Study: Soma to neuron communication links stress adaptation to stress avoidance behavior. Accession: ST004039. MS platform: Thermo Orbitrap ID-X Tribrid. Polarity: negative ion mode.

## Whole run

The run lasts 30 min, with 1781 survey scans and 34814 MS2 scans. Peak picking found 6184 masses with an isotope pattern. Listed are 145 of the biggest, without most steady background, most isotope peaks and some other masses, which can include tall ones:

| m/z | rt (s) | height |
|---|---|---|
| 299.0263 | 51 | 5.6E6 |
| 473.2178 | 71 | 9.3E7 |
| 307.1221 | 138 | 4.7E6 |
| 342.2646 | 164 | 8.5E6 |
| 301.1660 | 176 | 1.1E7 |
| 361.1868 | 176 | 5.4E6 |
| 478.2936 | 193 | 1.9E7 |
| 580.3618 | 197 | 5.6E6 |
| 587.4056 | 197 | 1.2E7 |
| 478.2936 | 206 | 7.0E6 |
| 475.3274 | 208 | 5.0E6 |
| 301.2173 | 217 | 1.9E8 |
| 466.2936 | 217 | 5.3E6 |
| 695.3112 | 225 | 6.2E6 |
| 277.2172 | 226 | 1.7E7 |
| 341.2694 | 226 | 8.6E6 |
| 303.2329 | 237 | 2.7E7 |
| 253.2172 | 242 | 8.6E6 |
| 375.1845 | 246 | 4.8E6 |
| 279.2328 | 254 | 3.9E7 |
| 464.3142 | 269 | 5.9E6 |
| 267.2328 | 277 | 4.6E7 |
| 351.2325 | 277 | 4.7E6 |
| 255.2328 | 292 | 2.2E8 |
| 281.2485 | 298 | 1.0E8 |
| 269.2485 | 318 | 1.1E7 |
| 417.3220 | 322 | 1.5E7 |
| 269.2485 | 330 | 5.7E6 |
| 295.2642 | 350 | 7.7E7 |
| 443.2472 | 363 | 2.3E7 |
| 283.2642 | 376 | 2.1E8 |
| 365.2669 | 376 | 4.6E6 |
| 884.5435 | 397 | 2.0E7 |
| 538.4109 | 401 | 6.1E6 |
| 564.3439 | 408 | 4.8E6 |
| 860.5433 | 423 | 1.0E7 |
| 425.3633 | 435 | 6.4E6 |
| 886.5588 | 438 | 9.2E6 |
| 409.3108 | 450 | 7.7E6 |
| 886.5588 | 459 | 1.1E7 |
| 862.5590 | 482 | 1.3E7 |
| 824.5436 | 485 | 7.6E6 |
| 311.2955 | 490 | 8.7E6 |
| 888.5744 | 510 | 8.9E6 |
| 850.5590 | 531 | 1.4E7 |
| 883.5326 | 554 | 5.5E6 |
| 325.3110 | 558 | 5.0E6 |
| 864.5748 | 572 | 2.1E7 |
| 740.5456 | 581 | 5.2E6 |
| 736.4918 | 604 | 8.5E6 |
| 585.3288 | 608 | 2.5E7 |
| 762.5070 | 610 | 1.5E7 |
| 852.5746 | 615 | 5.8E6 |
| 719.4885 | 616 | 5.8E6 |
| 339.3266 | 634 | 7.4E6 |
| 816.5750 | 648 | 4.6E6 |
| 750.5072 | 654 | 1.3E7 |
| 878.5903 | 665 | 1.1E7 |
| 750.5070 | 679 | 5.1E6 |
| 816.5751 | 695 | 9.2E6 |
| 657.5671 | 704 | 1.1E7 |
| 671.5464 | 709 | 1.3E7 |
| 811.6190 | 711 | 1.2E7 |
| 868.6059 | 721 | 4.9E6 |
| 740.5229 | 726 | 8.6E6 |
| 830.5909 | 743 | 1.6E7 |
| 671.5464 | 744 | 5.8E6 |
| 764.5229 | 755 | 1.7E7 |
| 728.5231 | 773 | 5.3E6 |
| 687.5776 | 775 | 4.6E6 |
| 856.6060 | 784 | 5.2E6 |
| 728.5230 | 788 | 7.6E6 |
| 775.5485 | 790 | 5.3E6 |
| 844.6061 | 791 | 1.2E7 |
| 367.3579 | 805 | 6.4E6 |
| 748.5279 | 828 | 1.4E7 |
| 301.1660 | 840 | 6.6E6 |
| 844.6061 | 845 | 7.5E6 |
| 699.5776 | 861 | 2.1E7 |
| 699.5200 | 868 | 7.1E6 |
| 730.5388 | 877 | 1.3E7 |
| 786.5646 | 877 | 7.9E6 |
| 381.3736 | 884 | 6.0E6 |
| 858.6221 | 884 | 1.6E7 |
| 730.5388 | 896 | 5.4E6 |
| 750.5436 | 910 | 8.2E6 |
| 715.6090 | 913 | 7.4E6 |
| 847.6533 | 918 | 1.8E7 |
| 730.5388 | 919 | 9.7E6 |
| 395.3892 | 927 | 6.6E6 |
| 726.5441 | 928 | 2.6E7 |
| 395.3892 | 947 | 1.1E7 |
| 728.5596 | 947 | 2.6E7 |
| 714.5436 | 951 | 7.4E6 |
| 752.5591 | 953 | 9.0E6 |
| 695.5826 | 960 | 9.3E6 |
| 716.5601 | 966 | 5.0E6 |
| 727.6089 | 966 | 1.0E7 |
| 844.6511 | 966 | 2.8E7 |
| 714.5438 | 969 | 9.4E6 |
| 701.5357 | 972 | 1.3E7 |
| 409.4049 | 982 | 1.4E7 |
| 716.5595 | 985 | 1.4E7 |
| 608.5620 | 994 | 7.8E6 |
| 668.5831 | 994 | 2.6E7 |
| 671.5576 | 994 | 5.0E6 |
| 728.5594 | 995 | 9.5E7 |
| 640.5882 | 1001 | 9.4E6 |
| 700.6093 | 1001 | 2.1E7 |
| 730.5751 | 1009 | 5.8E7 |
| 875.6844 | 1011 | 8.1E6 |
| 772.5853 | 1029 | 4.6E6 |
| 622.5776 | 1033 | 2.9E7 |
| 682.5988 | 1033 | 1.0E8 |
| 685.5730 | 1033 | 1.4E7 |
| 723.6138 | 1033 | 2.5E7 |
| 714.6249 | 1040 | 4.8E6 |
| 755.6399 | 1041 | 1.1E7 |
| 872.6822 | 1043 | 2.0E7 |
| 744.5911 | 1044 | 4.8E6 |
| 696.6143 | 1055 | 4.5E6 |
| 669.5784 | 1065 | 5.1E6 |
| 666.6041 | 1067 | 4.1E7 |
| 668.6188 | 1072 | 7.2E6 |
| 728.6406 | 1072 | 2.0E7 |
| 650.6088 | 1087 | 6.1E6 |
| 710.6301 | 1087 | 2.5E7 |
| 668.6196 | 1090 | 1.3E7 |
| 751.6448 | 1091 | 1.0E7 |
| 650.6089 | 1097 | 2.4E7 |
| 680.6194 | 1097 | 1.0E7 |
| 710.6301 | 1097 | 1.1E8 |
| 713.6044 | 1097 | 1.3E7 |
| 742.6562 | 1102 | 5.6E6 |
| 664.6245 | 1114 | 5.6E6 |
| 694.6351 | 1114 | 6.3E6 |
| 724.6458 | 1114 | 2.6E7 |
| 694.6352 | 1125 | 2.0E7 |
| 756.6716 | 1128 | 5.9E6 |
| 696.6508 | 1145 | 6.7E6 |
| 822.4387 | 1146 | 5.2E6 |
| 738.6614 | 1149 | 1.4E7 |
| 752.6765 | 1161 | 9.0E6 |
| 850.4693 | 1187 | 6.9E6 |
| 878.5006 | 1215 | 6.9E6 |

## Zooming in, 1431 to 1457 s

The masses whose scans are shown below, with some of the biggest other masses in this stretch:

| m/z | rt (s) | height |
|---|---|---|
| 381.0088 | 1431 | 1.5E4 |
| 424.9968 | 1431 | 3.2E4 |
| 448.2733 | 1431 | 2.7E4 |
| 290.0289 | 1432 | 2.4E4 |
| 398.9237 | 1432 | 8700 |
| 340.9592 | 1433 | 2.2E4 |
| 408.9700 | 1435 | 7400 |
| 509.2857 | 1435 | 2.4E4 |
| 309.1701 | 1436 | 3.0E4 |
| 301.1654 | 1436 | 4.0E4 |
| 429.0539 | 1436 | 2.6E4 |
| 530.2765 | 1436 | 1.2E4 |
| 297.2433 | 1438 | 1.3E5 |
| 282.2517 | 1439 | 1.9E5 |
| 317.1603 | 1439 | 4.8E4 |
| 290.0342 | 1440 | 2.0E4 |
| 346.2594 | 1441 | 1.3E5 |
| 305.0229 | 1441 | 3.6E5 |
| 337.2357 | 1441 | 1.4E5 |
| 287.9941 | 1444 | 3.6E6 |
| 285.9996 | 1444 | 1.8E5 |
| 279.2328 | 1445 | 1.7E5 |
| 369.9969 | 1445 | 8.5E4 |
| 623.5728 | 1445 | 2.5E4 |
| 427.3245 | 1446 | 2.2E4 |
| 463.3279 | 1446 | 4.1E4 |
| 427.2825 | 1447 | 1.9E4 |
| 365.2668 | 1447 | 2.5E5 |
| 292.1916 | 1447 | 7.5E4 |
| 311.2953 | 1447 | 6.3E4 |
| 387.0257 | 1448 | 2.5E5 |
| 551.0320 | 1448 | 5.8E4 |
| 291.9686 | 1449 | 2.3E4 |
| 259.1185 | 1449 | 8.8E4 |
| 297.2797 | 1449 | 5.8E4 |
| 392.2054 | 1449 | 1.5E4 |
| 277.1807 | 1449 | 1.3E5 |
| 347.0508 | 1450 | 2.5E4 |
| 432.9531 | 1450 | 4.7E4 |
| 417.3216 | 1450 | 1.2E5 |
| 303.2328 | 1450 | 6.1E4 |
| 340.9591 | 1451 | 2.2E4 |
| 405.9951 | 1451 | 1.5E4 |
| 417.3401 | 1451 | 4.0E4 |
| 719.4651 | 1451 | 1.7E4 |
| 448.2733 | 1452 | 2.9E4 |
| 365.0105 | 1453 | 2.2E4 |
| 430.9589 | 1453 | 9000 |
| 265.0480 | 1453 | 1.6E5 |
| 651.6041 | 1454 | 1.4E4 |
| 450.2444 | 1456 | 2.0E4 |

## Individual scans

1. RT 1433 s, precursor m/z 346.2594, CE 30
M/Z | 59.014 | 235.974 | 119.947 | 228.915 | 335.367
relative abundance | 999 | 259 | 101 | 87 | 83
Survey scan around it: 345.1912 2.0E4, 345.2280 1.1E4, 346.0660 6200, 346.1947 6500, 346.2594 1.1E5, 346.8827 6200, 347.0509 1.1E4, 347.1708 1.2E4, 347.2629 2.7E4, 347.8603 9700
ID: Composition C18H36NO5-; not identified further. (p = 0.98).
Ranked candidates for C16H33NO3 [M+CH3COO]-:
Lauryl diethanolamide, CCCCCCCCCCCC(=O)N(CCO)CCO (0.28)
N-[2-(2-hydroxyethoxy)ethyl]dodecanamide, CCCCCCCCCCCC(=O)NCCOCCO (0.04)
not listed (0.68)
Assigned peaks:
59.014 C2H3O2-

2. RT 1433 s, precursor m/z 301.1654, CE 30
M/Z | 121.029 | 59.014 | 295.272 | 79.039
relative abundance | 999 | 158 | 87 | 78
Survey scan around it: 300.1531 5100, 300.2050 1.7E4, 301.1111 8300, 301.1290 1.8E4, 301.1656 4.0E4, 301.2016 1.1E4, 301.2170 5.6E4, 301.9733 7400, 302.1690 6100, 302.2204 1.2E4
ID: Composition C15H25O6-; not identified further. (p = 0.97).
Assigned peaks:
121.029 C7H5O2-
79.039 C2H7O3-
59.014 C2H3O2-

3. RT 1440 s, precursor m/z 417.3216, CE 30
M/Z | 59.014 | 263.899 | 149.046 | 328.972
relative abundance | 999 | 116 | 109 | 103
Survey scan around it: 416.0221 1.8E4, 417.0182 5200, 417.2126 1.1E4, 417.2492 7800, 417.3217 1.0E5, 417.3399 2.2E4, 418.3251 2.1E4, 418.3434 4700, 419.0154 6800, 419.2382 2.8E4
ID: Composition C23H45O6-; not identified further. (p = 0.96).
Assigned peaks:
149.046 C5H9O5-
59.014 C2H3O2-

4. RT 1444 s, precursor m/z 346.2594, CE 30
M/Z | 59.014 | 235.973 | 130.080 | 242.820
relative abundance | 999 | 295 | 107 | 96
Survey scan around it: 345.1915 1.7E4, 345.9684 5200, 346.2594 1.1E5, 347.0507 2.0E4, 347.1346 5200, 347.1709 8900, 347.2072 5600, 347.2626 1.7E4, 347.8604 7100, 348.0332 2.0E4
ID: Composition C18H36NO5-; not identified further. (p = 0.95).
Assigned peaks:
130.080 C10H10-•
59.014 C2H3O2-

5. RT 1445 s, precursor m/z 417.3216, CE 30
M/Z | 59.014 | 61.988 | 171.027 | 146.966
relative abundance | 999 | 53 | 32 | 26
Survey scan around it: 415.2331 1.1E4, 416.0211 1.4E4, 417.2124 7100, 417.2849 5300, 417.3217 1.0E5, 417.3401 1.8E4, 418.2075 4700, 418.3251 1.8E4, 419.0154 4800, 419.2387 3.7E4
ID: Composition C23H45O6-; not identified further. (p = 0.96).
Assigned peaks:
59.014 C2H3O2-

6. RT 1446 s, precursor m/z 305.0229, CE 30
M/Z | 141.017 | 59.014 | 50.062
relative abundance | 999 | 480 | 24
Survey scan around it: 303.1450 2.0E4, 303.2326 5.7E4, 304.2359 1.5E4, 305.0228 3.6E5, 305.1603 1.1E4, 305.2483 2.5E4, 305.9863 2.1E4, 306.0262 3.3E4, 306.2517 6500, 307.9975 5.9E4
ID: Probably not a sample metabolite as such: salt cluster ion, C8H12O8Na3-. A better scan would help confirm this. (p = 0.95)

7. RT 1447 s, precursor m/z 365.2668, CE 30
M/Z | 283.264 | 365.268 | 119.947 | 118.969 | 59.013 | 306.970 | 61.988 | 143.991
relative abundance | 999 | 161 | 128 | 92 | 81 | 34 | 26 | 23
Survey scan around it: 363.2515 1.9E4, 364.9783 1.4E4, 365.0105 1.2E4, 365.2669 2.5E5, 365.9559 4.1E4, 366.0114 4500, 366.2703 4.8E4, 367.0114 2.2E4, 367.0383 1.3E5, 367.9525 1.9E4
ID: Ion formula probably C20H38NaO4-. This ion alone may not settle the call. (p = 0.85).
Assigned peaks:
365.268 C20H38NaO4- (precursor)
283.264 C18H35O2-
59.013 C2H3O2-

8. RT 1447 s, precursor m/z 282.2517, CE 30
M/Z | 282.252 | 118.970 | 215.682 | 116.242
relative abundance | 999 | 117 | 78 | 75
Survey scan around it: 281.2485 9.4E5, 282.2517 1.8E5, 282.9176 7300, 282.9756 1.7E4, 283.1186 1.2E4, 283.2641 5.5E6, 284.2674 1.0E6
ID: Ion formula probably C18H33O2-. What was isolated is the M+1 isotope of that ion.

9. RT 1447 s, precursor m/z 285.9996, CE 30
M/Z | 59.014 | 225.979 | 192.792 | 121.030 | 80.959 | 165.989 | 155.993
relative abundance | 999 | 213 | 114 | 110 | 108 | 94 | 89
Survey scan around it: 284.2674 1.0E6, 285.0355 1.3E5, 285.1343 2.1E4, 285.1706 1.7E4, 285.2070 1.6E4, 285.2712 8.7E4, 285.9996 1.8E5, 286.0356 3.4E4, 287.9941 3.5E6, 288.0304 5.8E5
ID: Precursor loses C2H4O2 to 225.979. Formula: undetermined. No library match.

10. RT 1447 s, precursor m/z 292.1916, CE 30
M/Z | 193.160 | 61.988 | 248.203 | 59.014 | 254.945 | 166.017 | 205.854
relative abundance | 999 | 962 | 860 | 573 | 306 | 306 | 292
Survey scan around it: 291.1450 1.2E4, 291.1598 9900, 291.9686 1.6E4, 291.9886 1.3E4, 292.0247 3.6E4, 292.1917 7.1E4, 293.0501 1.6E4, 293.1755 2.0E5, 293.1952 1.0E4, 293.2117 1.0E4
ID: Ion formula probably C17H26NO3-. This ion alone may not settle the call. (p = 0.81) The spectrum may be mixed.
Assigned peaks:
193.160 C13H21O-
59.014 C2H3O2-

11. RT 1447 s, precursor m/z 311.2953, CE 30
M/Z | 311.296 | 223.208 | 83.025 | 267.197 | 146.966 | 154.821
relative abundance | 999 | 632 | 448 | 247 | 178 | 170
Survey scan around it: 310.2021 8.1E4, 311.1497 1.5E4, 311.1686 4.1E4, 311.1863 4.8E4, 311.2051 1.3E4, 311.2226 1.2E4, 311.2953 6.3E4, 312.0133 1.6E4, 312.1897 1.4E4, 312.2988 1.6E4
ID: Ion formula probably C20H39O2-. A better scan would help confirm this. The spectrum may be mixed.

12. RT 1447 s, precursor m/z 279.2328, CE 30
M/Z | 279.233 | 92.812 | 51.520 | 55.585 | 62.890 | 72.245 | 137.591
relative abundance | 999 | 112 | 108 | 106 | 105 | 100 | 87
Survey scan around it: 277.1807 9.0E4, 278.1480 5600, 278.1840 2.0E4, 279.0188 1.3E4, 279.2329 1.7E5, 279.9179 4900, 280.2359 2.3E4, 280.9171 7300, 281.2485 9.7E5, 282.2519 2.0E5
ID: Composition C18H31O2-; not identified further. A better scan would help confirm this.

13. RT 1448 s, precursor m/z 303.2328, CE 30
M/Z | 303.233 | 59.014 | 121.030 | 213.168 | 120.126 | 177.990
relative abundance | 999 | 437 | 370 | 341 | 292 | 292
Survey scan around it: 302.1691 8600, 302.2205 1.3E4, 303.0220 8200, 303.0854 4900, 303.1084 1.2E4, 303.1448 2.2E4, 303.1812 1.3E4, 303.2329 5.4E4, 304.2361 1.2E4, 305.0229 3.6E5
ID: Composition C20H31O2-; not identified further. The spectrum may be mixed.

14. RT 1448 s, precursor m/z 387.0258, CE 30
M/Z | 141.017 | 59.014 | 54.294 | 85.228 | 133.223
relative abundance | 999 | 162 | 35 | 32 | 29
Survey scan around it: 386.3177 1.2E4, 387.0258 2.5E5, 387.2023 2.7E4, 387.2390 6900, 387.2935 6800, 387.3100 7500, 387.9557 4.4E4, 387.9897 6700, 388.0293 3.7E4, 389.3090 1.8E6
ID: Probably not a sample metabolite as such: salt cluster ion, C10H15O10Na4-. (p = 0.86)

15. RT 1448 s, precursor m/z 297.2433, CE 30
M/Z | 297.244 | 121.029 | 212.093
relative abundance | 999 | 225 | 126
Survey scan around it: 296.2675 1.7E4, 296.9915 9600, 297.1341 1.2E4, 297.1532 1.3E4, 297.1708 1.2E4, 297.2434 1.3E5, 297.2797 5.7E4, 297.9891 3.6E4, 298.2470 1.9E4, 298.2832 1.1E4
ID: Composition C18H33O3-; not identified further. A better scan would help confirm this. The spectrum may be mixed.

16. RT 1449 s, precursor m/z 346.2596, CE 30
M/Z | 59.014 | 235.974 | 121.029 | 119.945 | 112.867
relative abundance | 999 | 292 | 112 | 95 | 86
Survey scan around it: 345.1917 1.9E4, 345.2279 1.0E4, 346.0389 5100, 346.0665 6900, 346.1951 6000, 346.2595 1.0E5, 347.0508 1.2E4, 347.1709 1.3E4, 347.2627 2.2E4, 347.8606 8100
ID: Composition C18H36NO5-; not identified further. (p = 0.98).
Ranked candidates for C16H33NO3 [M+CH3COO]-:
Lauryl diethanolamide, CCCCCCCCCCCC(=O)N(CCO)CCO (0.28)
N-[2-(2-hydroxyethoxy)ethyl]dodecanamide, CCCCCCCCCCCC(=O)NCCOCCO (0.04)
not listed (0.68)
Assigned peaks:
121.029 C7H5O2-
59.014 C2H3O2-

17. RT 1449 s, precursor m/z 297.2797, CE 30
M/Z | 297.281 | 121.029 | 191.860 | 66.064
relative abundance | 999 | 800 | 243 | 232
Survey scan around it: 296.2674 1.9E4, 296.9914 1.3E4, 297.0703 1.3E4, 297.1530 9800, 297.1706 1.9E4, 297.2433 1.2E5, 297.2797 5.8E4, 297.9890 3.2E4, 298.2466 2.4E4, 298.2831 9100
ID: Ion formula probably C19H37O2-. The spectrum may be mixed.

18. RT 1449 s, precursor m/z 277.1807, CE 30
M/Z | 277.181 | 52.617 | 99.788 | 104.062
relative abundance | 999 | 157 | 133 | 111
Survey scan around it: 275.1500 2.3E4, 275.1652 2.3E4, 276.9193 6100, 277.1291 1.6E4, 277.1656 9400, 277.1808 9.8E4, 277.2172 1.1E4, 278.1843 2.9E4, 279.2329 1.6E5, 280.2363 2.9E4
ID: Ion formula probably C17H25O3-. A better scan would help confirm this.

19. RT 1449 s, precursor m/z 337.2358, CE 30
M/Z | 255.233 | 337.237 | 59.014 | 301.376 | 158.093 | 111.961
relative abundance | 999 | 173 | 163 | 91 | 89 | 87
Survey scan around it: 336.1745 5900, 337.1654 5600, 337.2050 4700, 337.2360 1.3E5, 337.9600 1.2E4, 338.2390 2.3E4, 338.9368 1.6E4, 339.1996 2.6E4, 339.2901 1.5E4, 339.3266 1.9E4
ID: Ion formula probably C18H34NaO4-. This ion alone may not settle the call. (p = 0.85).
Assigned peaks:
337.237 C18H34NaO4- (precursor)
255.233 C16H31O2-
59.014 C2H3O2-

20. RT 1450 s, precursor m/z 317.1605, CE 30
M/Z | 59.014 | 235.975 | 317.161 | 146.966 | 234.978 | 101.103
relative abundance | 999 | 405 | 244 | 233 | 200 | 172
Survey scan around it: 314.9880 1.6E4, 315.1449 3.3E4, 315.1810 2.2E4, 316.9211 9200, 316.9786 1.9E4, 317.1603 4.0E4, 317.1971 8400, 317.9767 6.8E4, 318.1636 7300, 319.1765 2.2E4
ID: Ion formula probably C15H25O7-. This ion alone may not settle the call.

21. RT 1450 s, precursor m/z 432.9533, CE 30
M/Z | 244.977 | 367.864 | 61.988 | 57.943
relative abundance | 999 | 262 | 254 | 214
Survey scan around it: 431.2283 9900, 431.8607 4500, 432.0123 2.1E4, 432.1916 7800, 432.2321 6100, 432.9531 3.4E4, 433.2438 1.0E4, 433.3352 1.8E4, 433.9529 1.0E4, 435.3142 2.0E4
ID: Likely inorganic or metal-containing ion. (p = 0.65) The spectrum may be mixed.

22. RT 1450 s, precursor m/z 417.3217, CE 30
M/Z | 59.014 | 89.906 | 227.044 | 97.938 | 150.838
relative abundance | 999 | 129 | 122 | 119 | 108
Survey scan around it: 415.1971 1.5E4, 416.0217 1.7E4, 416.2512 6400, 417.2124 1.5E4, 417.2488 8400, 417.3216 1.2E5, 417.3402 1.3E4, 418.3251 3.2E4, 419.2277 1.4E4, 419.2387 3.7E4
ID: Ion formula probably C23H45O6-. (p = 0.88).
Assigned peaks:
59.014 C2H3O2-

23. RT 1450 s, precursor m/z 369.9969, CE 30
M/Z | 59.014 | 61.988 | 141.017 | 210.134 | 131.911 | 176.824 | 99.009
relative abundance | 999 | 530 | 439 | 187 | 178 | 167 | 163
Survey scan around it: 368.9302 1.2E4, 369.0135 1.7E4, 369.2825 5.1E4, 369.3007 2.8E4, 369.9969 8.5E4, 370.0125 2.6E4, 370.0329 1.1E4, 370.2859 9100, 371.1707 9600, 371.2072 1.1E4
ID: Formula: undetermined. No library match. The spectrum may be mixed.

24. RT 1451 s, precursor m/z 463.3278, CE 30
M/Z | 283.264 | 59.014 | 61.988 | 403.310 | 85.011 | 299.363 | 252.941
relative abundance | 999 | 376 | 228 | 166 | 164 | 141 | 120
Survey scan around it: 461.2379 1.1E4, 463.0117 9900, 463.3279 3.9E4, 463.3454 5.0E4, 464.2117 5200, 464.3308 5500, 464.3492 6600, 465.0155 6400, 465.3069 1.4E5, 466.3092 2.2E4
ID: Ion formula probably C24H47O8-. This ion alone may not settle the call. (p = 0.82) The spectrum may be mixed.
Assigned peaks:
283.264 C18H35O2-
59.014 C2H3O2-

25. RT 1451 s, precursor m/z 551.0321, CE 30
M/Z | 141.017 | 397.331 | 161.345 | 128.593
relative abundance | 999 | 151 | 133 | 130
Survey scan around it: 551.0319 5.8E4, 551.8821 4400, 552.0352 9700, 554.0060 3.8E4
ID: Probably not a sample metabolite as such: salt cluster ion, C14H21O14Na6-. A better scan would help confirm this. (p = 0.74)

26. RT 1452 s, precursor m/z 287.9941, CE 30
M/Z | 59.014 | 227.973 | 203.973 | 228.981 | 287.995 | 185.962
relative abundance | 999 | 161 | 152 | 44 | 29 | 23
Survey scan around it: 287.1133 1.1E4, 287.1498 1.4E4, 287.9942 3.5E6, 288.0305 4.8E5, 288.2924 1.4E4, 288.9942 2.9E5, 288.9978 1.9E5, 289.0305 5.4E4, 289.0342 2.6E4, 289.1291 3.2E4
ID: Precursor loses C2H4O2 to 227.973. Tentative formulas, best first: C8H8N3O5P2- 0.68. If right, neutral C8H9N3O5P2, [M-H]-. If C8H8N3O5P2-: assigned product ions: 227.973 C6H4N3O3P2-, 203.973 C4H4N3O3P2-, 59.014 C2H3O2-. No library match.

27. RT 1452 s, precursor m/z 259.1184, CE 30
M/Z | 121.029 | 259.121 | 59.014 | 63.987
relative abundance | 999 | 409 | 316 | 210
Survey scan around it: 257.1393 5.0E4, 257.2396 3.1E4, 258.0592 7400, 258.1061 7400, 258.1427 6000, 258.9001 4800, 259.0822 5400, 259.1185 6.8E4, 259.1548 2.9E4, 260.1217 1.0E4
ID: Composition C12H19O6-; not identified further. (p = 0.94).
Ranked candidates for C12H20O6 [M-H]-:
2,2-bis(acetyloxymethyl)butyl acetate, CCC(COC(C)=O)(COC(C)=O)COC(C)=O (0.18)
CC(=O)OCC1(C)C(CO)OC2OC(C)(C)OC21 (0.03)
not listed (0.79)
Assigned peaks:
259.121 C12H19O6- (precursor)
121.029 C7H5O2-
59.014 C2H3O2-

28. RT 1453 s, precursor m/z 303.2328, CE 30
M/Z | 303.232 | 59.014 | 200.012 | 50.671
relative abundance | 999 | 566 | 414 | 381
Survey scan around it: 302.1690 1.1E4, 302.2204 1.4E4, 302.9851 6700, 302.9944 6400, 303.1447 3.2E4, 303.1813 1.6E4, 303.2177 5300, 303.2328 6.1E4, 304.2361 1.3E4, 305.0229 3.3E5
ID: Composition C20H31O2-; not identified further. A better scan would help confirm this. The spectrum may be mixed.

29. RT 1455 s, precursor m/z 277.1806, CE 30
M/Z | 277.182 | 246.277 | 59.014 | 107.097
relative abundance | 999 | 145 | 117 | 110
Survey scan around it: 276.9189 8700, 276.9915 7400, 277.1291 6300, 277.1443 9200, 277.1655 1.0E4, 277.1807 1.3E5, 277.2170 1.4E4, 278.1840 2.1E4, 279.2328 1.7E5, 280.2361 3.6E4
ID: Ion formula probably C17H25O3-.

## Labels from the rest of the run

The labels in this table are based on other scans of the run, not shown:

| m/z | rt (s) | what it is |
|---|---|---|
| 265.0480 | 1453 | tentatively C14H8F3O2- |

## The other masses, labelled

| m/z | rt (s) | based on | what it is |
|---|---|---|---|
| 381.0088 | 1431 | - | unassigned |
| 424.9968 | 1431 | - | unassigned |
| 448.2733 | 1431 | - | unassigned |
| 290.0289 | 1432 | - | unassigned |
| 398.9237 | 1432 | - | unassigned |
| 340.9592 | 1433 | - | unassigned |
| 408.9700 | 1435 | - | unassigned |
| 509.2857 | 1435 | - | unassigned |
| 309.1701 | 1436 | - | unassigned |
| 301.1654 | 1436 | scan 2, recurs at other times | C15H25O6- (perhaps background, or a peak's tail) |
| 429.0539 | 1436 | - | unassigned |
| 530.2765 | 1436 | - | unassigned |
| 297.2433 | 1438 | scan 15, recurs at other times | probably C18H33O3- (the spectrum may be mixed) (perhaps background, or a peak's tail) |
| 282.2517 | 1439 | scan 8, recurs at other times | perhaps an isotope peak of C18H33O2- (perhaps background, or a peak's tail) |
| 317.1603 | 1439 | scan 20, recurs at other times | tentatively C15H25O7- (perhaps background, or a peak's tail) |
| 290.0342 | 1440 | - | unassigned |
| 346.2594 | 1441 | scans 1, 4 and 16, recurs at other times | C18H36NO5- (perhaps background, or a peak's tail) |
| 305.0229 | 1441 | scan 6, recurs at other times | probably a salt cluster ion (perhaps background, or a peak's tail) |
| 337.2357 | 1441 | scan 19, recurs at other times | tentatively C18H34NaO4- (perhaps background, or a peak's tail) |
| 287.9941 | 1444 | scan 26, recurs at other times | unassigned (perhaps background, or a peak's tail) |
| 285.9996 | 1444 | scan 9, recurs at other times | unassigned (perhaps background, or a peak's tail) |
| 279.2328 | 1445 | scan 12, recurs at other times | probably C18H31O2- (perhaps background, or a peak's tail) |
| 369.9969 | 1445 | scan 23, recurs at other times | unassigned (perhaps background, or a peak's tail) |
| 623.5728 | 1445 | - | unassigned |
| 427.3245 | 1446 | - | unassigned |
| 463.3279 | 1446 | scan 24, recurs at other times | tentatively C24H47O8- (the spectrum may be mixed) (perhaps background, or a peak's tail) |
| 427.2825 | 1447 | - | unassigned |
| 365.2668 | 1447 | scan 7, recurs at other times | tentatively C20H38NaO4- (perhaps background, or a peak's tail) |
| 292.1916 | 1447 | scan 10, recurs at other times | tentatively C17H26NO3- (the spectrum may be mixed) (perhaps background, or a peak's tail) |
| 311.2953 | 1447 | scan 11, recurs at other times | tentatively C20H39O2- (the spectrum may be mixed) (perhaps background, or a peak's tail) |
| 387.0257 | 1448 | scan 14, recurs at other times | probably a salt cluster ion (perhaps background, or a peak's tail) |
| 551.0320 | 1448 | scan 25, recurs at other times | probably a salt cluster ion (perhaps background, or a peak's tail) |
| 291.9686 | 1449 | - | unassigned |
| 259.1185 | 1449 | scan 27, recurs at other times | C12H19O6- (perhaps background, or a peak's tail) |
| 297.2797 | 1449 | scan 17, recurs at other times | tentatively C19H37O2- (the spectrum may be mixed) (perhaps background, or a peak's tail) |
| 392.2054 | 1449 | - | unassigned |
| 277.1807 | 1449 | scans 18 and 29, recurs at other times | tentatively C17H25O3- (perhaps background, or a peak's tail) |
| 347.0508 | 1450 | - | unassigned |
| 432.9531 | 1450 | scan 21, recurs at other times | probably an inorganic or metal-containing ion (perhaps background, or a peak's tail) |
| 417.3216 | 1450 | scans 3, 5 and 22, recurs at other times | C23H45O6- (perhaps background, or a peak's tail) |
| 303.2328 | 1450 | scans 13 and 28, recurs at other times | probably C20H31O2- (the spectrum may be mixed) (perhaps background, or a peak's tail) |
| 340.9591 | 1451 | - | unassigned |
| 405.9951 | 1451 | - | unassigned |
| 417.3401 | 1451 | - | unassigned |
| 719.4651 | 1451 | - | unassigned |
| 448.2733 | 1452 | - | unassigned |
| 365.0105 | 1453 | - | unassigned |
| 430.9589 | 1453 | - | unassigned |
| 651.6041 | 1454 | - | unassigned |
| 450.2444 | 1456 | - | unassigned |